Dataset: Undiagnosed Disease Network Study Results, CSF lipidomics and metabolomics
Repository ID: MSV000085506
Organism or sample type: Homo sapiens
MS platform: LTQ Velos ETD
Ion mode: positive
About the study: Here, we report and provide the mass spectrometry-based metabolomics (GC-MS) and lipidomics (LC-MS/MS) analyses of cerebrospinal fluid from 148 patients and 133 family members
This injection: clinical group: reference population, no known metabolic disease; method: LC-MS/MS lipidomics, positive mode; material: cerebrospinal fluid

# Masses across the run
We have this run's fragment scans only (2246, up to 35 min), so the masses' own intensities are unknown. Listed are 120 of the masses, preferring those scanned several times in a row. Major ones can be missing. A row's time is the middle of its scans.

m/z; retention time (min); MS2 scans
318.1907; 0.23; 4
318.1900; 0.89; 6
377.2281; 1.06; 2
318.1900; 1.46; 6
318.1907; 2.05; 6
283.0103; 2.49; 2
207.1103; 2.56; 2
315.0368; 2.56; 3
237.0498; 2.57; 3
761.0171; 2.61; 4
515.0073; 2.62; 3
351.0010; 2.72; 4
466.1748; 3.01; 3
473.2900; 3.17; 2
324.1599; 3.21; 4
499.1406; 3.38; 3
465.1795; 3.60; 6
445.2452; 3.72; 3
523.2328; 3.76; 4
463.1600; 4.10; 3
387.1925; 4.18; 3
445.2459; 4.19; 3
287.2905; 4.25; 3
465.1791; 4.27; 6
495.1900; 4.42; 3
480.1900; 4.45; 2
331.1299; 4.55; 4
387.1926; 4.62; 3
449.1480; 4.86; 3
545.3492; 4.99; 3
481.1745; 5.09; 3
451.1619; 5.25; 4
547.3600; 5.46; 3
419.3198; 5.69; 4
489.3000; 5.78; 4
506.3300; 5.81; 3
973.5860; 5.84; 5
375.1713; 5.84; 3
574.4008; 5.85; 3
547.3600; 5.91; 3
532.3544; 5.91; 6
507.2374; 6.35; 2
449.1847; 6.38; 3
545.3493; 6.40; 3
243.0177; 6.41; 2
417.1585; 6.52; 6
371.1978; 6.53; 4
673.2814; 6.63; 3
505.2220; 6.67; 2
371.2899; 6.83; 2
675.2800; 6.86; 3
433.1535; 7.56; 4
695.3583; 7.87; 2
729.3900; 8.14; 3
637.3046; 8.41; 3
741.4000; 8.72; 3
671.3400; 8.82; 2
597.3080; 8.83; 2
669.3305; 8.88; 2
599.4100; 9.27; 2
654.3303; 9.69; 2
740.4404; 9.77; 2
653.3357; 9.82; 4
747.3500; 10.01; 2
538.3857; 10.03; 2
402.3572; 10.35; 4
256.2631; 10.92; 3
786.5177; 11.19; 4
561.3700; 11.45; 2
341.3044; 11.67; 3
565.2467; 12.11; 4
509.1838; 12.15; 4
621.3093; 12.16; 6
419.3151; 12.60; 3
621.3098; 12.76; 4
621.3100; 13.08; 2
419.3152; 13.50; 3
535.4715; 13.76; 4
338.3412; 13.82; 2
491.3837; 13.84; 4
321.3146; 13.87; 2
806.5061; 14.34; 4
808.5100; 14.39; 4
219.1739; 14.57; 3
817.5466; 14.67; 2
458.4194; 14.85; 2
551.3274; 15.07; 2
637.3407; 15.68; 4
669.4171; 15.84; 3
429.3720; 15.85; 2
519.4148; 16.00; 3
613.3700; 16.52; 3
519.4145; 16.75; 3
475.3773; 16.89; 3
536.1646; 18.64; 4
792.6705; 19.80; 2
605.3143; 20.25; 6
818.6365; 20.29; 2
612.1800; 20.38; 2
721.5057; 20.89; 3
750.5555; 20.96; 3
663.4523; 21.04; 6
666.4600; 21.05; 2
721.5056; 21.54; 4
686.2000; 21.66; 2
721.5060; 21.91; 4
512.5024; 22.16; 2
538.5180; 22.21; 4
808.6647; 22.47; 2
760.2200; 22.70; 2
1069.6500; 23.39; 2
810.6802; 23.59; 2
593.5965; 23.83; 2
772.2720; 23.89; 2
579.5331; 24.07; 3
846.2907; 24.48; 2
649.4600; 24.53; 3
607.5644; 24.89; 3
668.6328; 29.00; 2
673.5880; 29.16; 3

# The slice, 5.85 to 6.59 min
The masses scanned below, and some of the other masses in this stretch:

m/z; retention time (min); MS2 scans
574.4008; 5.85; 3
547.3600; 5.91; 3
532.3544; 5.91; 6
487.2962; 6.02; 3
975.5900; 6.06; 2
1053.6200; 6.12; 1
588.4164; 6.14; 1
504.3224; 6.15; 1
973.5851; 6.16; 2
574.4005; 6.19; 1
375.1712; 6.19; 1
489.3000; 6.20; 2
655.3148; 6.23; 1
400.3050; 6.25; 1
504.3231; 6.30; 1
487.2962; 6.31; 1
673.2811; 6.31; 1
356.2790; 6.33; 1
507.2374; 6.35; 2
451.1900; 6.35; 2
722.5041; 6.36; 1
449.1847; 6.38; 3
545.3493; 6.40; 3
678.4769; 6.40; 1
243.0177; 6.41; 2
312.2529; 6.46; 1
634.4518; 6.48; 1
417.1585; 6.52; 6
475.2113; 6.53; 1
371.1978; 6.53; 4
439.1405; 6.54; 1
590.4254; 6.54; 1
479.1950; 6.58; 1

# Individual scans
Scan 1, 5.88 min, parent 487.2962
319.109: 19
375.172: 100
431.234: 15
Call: [M+H]+ of C29H43O4P; best candidate, uncertain: CC(C)(C)c1cc2c(c(C(C)(C)C)c1)OP(=O)(O)Oc1c(cc(C(C)(C)C)cc1C(C)(C)C)C2. Class: Organic phosphoric acids and derivatives.
Peak formulas, by exact mass: 319.109: C17H20O4P+; 375.172: C21H28O4P+; 431.234: C25H36O4P+ (loss of C4H8)
Possible structures for C29H43O4P [M+H]+ (probability): 0.54 CC(C)(C)c1cc2c(c(C(C)(C)C)c1)OP(=O)(O)Oc1c(cc(C(C)(C)C)cc1C(C)(C)C)C2; 0.04 CC(C)(C)c1ccc2c(C(C)(C)C)c1Cc1c(C(C)(C)C)ccc(c1C(C)(C)C)OP(=O)(O)O2; 0.04 COP1(=O)Oc2c(cc(C(C)(C)C)cc2C(C)(C)C)-c2cc(C(C)(C)C)cc(C(C)(C)C)c2O1; 0.04 CC(C)(C)c1cc2c(c(C(C)(C)C)c1)Cc1c(cc(C(C)(C)C)cc1C(C)(C)C)OP(=O)(O)O2; 0.34 not listed

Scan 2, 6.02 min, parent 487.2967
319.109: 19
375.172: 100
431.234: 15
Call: [M+H]+ of C29H43O4P; best candidate, uncertain: CC(C)(C)c1cc2c(c(C(C)(C)C)c1)OP(=O)(O)Oc1c(cc(C(C)(C)C)cc1C(C)(C)C)C2. Class: Organic phosphoric acids and derivatives.
Peak formulas, by exact mass: 319.109: C17H20O4P+; 375.172: C21H28O4P+; 431.234: C25H36O4P+ (loss of C4H8)
Possible structures for C29H43O4P [M+H]+ (probability): 0.54 CC(C)(C)c1cc2c(c(C(C)(C)C)c1)OP(=O)(O)Oc1c(cc(C(C)(C)C)cc1C(C)(C)C)C2; 0.04 CC(C)(C)c1ccc2c(C(C)(C)C)c1Cc1c(C(C)(C)C)ccc(c1C(C)(C)C)OP(=O)(O)O2; 0.04 COP1(=O)Oc2c(cc(C(C)(C)C)cc2C(C)(C)C)-c2cc(C(C)(C)C)cc(C(C)(C)C)c2O1; 0.04 CC(C)(C)c1cc2c(c(C(C)(C)C)c1)Cc1c(cc(C(C)(C)C)cc1C(C)(C)C)OP(=O)(O)O2; 0.34 not listed

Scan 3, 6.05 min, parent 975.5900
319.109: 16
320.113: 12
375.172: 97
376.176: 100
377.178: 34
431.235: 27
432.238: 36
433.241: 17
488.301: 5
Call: Tentative composition C58H87O8P2+. What was isolated is the M+2 isotope of that ion.

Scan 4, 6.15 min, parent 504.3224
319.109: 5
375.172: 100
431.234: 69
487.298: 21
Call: [M+NH4]+ of C29H43O4P; best candidate, uncertain: CC(C)(C)c1cc2c(c(C(C)(C)C)c1)OP(=O)(O)Oc1c(cc(C(C)(C)C)cc1C(C)(C)C)C2.
Peak formulas, by exact mass: 319.109: C17H20O4P+; 375.172: C21H28O4P+; 431.234: C25H36O4P+ (loss of C4H11N); 487.298: C29H44O4P+ (loss of NH3)
Possible structures for C29H43O4P [M+NH4]+ (probability): 0.62 CC(C)(C)c1cc2c(c(C(C)(C)C)c1)OP(=O)(O)Oc1c(cc(C(C)(C)C)cc1C(C)(C)C)C2; 0.38 not listed

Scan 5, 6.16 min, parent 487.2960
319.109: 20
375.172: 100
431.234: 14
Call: [M+H]+ of C29H43O4P; best candidate, uncertain: CC(C)(C)c1cc2c(c(C(C)(C)C)c1)OP(=O)(O)Oc1c(cc(C(C)(C)C)cc1C(C)(C)C)C2. Class: Organic phosphoric acids and derivatives.
Peak formulas, by exact mass: 319.109: C17H20O4P+; 375.172: C21H28O4P+; 431.234: C25H36O4P+ (loss of C4H8)
Possible structures for C29H43O4P [M+H]+ (probability): 0.54 CC(C)(C)c1cc2c(c(C(C)(C)C)c1)OP(=O)(O)Oc1c(cc(C(C)(C)C)cc1C(C)(C)C)C2; 0.04 CC(C)(C)c1ccc2c(C(C)(C)C)c1Cc1c(C(C)(C)C)ccc(c1C(C)(C)C)OP(=O)(O)O2; 0.04 COP1(=O)Oc2c(cc(C(C)(C)C)cc2C(C)(C)C)-c2cc(C(C)(C)C)cc(C(C)(C)C)c2O1; 0.04 CC(C)(C)c1cc2c(c(C(C)(C)C)c1)Cc1c(cc(C(C)(C)C)cc1C(C)(C)C)OP(=O)(O)O2; 0.34 not listed

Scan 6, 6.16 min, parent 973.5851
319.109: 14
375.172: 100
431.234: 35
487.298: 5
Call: Tentative composition C58H87O8P2+. A better scan would help confirm this.

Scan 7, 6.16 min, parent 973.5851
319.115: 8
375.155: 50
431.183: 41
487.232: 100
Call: Tentative composition C58H87O8P2+. A better scan would help confirm this.

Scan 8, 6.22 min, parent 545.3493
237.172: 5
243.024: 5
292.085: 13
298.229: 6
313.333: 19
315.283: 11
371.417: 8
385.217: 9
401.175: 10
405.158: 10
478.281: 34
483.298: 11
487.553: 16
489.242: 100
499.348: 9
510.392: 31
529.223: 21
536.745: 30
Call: Tentative composition C31H50N2O4P+. This ion alone may not settle the call. Much of the strong signal is not assigned to this ion.

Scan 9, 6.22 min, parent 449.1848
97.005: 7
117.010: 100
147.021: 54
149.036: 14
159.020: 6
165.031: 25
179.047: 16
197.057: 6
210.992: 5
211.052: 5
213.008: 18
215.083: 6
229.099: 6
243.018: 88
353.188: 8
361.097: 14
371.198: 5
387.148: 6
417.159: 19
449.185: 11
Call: Tentative composition C20H35O7P2+.
Peak formulas, by exact mass: 97.005: CH6O3P+; 147.021: C5H8O3P+; 149.036: C5H10O3P+; 159.020: C6H8O3P+; 165.031: C5H10O4P+; 179.047: C6H12O4P+; 210.992: C5H9O5P2+; 211.052: C10H12O3P+; 213.008: C5H11O5P2+; 215.083: C10H16O3P+; 229.099: C11H18O3P+; 243.018: C6H13O6P2+; 353.188: C19H30O4P+ (loss of CH5O3P); 361.097: C15H23O6P2+ (loss of C5H12O); 387.148: C18H29O5P2+ (loss of C2H6O2); 417.159: C19H31O6P2+ (loss of CH4O); 449.185: C20H35O7P2+ (precursor)

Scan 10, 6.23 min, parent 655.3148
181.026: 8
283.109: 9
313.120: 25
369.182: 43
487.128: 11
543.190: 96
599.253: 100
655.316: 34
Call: Tentative formulas, best first: C40H44N2NaO5+ 0.41. Precursor loses C4H8 to 599.253.

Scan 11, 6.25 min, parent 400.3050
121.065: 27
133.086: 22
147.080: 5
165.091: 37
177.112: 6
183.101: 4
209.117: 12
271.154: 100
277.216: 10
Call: [M+NH4]+ of C22H38O5; best candidate, uncertain: Triton X-45(n=4), CC(C)(C)CC(C)(C)c1ccc(OCCOCCOCCOCCO)cc1.
Peak formulas, by exact mass: 121.065: C8H9O+; 147.080: C10H11O+; 165.091: C10H13O2+; 183.101: C10H15O3+; 209.117: C12H17O3+; 271.154: C14H23O5+
Possible structures for C22H38O5 [M+NH4]+ (probability): 0.62 Triton X-45(n=4), CC(C)(C)CC(C)(C)c1ccc(OCCOCCOCCOCCO)cc1; 0.04 CCCCCC(C)(C)c1ccc(OCCOCCOCCOCCO)cc1; 0.34 not listed

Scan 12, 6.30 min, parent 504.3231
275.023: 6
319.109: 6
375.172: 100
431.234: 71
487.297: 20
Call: [M+NH4]+ of C29H43O4P; best candidate, uncertain: CC(C)(C)c1cc2c(c(C(C)(C)C)c1)OP(=O)(O)Oc1c(cc(C(C)(C)C)cc1C(C)(C)C)C2.
Peak formulas, by exact mass: 319.109: C17H20O4P+; 375.172: C21H28O4P+; 431.234: C25H36O4P+ (loss of C4H11N); 487.297: C29H44O4P+ (loss of NH3)
Possible structures for C29H43O4P [M+NH4]+ (probability): 0.61 CC(C)(C)c1cc2c(c(C(C)(C)C)c1)OP(=O)(O)Oc1c(cc(C(C)(C)C)cc1C(C)(C)C)C2; 0.39 not listed

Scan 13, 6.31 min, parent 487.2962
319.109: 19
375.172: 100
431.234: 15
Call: [M+H]+ of C29H43O4P; best candidate, uncertain: CC(C)(C)c1cc2c(c(C(C)(C)C)c1)OP(=O)(O)Oc1c(cc(C(C)(C)C)cc1C(C)(C)C)C2. Class: Organic phosphoric acids and derivatives.
Peak formulas, by exact mass: 319.109: C17H20O4P+; 375.172: C21H28O4P+; 431.234: C25H36O4P+ (loss of C4H8)
Possible structures for C29H43O4P [M+H]+ (probability): 0.54 CC(C)(C)c1cc2c(c(C(C)(C)C)c1)OP(=O)(O)Oc1c(cc(C(C)(C)C)cc1C(C)(C)C)C2; 0.04 CC(C)(C)c1ccc2c(C(C)(C)C)c1Cc1c(C(C)(C)C)ccc(c1C(C)(C)C)OP(=O)(O)O2; 0.04 COP1(=O)Oc2c(cc(C(C)(C)C)cc2C(C)(C)C)-c2cc(C(C)(C)C)cc(C(C)(C)C)c2O1; 0.04 CC(C)(C)c1cc2c(c(C(C)(C)C)c1)Cc1c(cc(C(C)(C)C)cc1C(C)(C)C)OP(=O)(O)O2; 0.34 not listed

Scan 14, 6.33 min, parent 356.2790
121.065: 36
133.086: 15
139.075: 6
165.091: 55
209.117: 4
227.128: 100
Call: Tentatively CC(C)(C)CC(C)(C)c1ccc(OCCOCCOCCO)cc1 or a related isomer (C20H34O4, [M+NH4]+). Class: Benzene and substituted derivatives.
Peak formulas, by exact mass: 121.065: C8H9O+; 139.075: C8H11O2+; 165.091: C10H13O2+; 227.128: C12H19O4+
Possible structures for C20H34O4 [M+NH4]+ (probability): 0.44 CC(C)(C)CC(C)(C)c1ccc(OCCOCCOCCO)cc1; 0.06 CCCCCC(C)(C)c1ccc(OCCOCCOCCO)cc1; 0.50 not listed

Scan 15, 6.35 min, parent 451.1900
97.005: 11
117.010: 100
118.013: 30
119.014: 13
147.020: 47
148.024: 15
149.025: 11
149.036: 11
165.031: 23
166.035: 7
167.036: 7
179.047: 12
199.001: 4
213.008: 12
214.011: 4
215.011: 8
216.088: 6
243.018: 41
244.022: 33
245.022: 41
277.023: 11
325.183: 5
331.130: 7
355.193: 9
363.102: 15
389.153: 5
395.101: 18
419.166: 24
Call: Tentative formulas, best first: C22H31N2O6S+ 0.12. Precursor loses CH4O to 419.166.

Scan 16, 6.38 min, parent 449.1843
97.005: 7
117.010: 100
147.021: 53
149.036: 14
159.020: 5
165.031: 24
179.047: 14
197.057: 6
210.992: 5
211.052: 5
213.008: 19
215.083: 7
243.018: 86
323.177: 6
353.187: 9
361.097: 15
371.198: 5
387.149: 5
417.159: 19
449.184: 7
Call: Tentative composition C20H35O7P2+.
Peak formulas, by exact mass: 97.005: CH6O3P+; 147.021: C5H8O3P+; 149.036: C5H10O3P+; 159.020: C6H8O3P+; 165.031: C5H10O4P+; 179.047: C6H12O4P+; 210.992: C5H9O5P2+; 211.052: C10H12O3P+; 213.008: C5H11O5P2+; 215.083: C10H16O3P+; 243.018: C6H13O6P2+; 323.177: C18H28O3P+; 353.187: C19H30O4P+ (loss of CH5O3P); 361.097: C15H23O6P2+ (loss of C5H12O); 387.149: C18H29O5P2+ (loss of C2H6O2); 417.159: C19H31O6P2+ (loss of CH4O); 449.184: C20H35O7P2+ (precursor)

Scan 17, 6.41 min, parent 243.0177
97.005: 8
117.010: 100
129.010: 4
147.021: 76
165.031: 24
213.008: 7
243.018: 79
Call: Probably not a sample metabolite as such: calcium adduct ion, CaC9H10NO3Na+.

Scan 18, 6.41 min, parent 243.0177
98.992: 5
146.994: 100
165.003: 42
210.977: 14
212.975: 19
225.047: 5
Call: Tentative formulas, best first: C6H11O8S+ 0.12.

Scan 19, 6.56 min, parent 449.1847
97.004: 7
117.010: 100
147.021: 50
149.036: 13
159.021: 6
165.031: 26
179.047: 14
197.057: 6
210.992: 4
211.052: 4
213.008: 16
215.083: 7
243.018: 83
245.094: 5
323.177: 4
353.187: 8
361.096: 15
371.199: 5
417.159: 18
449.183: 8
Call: Tentative composition C20H35O7P2+.
Peak formulas, by exact mass: 97.004: CH6O3P+; 147.021: C5H8O3P+; 149.036: C5H10O3P+; 159.021: C6H8O3P+; 165.031: C5H10O4P+; 179.047: C6H12O4P+; 210.992: C5H9O5P2+; 211.052: C10H12O3P+; 213.008: C5H11O5P2+; 215.083: C10H16O3P+; 243.018: C6H13O6P2+; 245.094: C11H18O4P+; 323.177: C18H28O3P+; 353.187: C19H30O4P+ (loss of CH5O3P); 361.096: C15H23O6P2+ (loss of C5H12O); 417.159: C19H31O6P2+ (loss of CH4O); 449.183: C20H35O7P2+ (precursor)

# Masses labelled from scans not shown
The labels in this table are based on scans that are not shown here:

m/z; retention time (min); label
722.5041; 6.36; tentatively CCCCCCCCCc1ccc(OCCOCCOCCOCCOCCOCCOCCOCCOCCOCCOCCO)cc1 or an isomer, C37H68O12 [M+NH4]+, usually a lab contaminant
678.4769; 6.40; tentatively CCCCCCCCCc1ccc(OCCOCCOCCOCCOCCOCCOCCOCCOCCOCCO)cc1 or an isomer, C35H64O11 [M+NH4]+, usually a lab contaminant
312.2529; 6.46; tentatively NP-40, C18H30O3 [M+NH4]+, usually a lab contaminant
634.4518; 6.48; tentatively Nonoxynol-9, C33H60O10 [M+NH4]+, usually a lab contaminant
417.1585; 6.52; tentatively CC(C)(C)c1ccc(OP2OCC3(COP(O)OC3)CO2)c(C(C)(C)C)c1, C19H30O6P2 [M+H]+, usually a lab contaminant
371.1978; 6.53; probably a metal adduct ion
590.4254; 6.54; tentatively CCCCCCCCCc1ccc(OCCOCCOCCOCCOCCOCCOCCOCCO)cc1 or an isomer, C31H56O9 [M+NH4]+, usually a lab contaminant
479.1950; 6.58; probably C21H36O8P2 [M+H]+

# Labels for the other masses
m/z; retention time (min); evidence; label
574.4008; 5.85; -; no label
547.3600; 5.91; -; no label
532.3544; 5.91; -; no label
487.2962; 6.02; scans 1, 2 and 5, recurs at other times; tentatively CC(C)(C)c1cc2c(c(C(C)(C)C)c1)OP(=O)(O)Oc1c(cc(C(C)(C)C)cc1C(C)(C)C)C2, C29H43O4P [M+H]+, usually a lab contaminant (perhaps background, or a peak's tail)
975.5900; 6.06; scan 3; perhaps an isotope peak of C58H87O8P2+
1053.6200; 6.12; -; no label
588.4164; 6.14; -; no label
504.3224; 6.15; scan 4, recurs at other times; tentatively CC(C)(C)c1cc2c(c(C(C)(C)C)c1)OP(=O)(O)Oc1c(cc(C(C)(C)C)cc1C(C)(C)C)C2, C29H43O4P [M+NH4]+, usually a lab contaminant (perhaps background, or a peak's tail)
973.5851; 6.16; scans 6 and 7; tentatively C58H87O8P2+
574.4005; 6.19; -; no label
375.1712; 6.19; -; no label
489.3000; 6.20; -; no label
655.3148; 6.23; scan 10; no label
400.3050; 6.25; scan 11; tentatively Triton X-45(n=4), C22H38O5 [M+NH4]+, usually a lab contaminant
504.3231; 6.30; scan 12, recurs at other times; tentatively CC(C)(C)c1cc2c(c(C(C)(C)C)c1)OP(=O)(O)Oc1c(cc(C(C)(C)C)cc1C(C)(C)C)C2, C29H43O4P [M+NH4]+, usually a lab contaminant (perhaps background, or a peak's tail)
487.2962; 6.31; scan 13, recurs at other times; tentatively CC(C)(C)c1cc2c(c(C(C)(C)C)c1)OP(=O)(O)Oc1c(cc(C(C)(C)C)cc1C(C)(C)C)C2, C29H43O4P [M+H]+, usually a lab contaminant (perhaps background, or a peak's tail)
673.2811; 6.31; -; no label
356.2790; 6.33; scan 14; tentatively CC(C)(C)CC(C)(C)c1ccc(OCCOCCOCCO)cc1 or an isomer, C20H34O4 [M+NH4]+, usually a lab contaminant
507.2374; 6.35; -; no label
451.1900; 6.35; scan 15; no label
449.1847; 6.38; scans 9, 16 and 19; tentatively C20H35O7P2+
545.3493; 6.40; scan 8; tentatively C31H50N2O4P+ (the spectrum may be mixed)
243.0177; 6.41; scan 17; probably a calcium adduct ion
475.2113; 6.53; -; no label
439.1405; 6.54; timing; probably [M+Na]+ of the molecule that gives 417.1585 (C19H30O6P2), usually a lab contaminant

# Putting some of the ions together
- At 6.52 min, 2 masses probably come from one molecule, tentatively CC(C)(C)c1ccc(OP2OCC3(COP(O)OC3)CO2)c(C(C)(C)C)c1 (C19H30O6P2), usually a lab contaminant: 417.1585 [M+H]+ and 439.1405 [M+Na]+.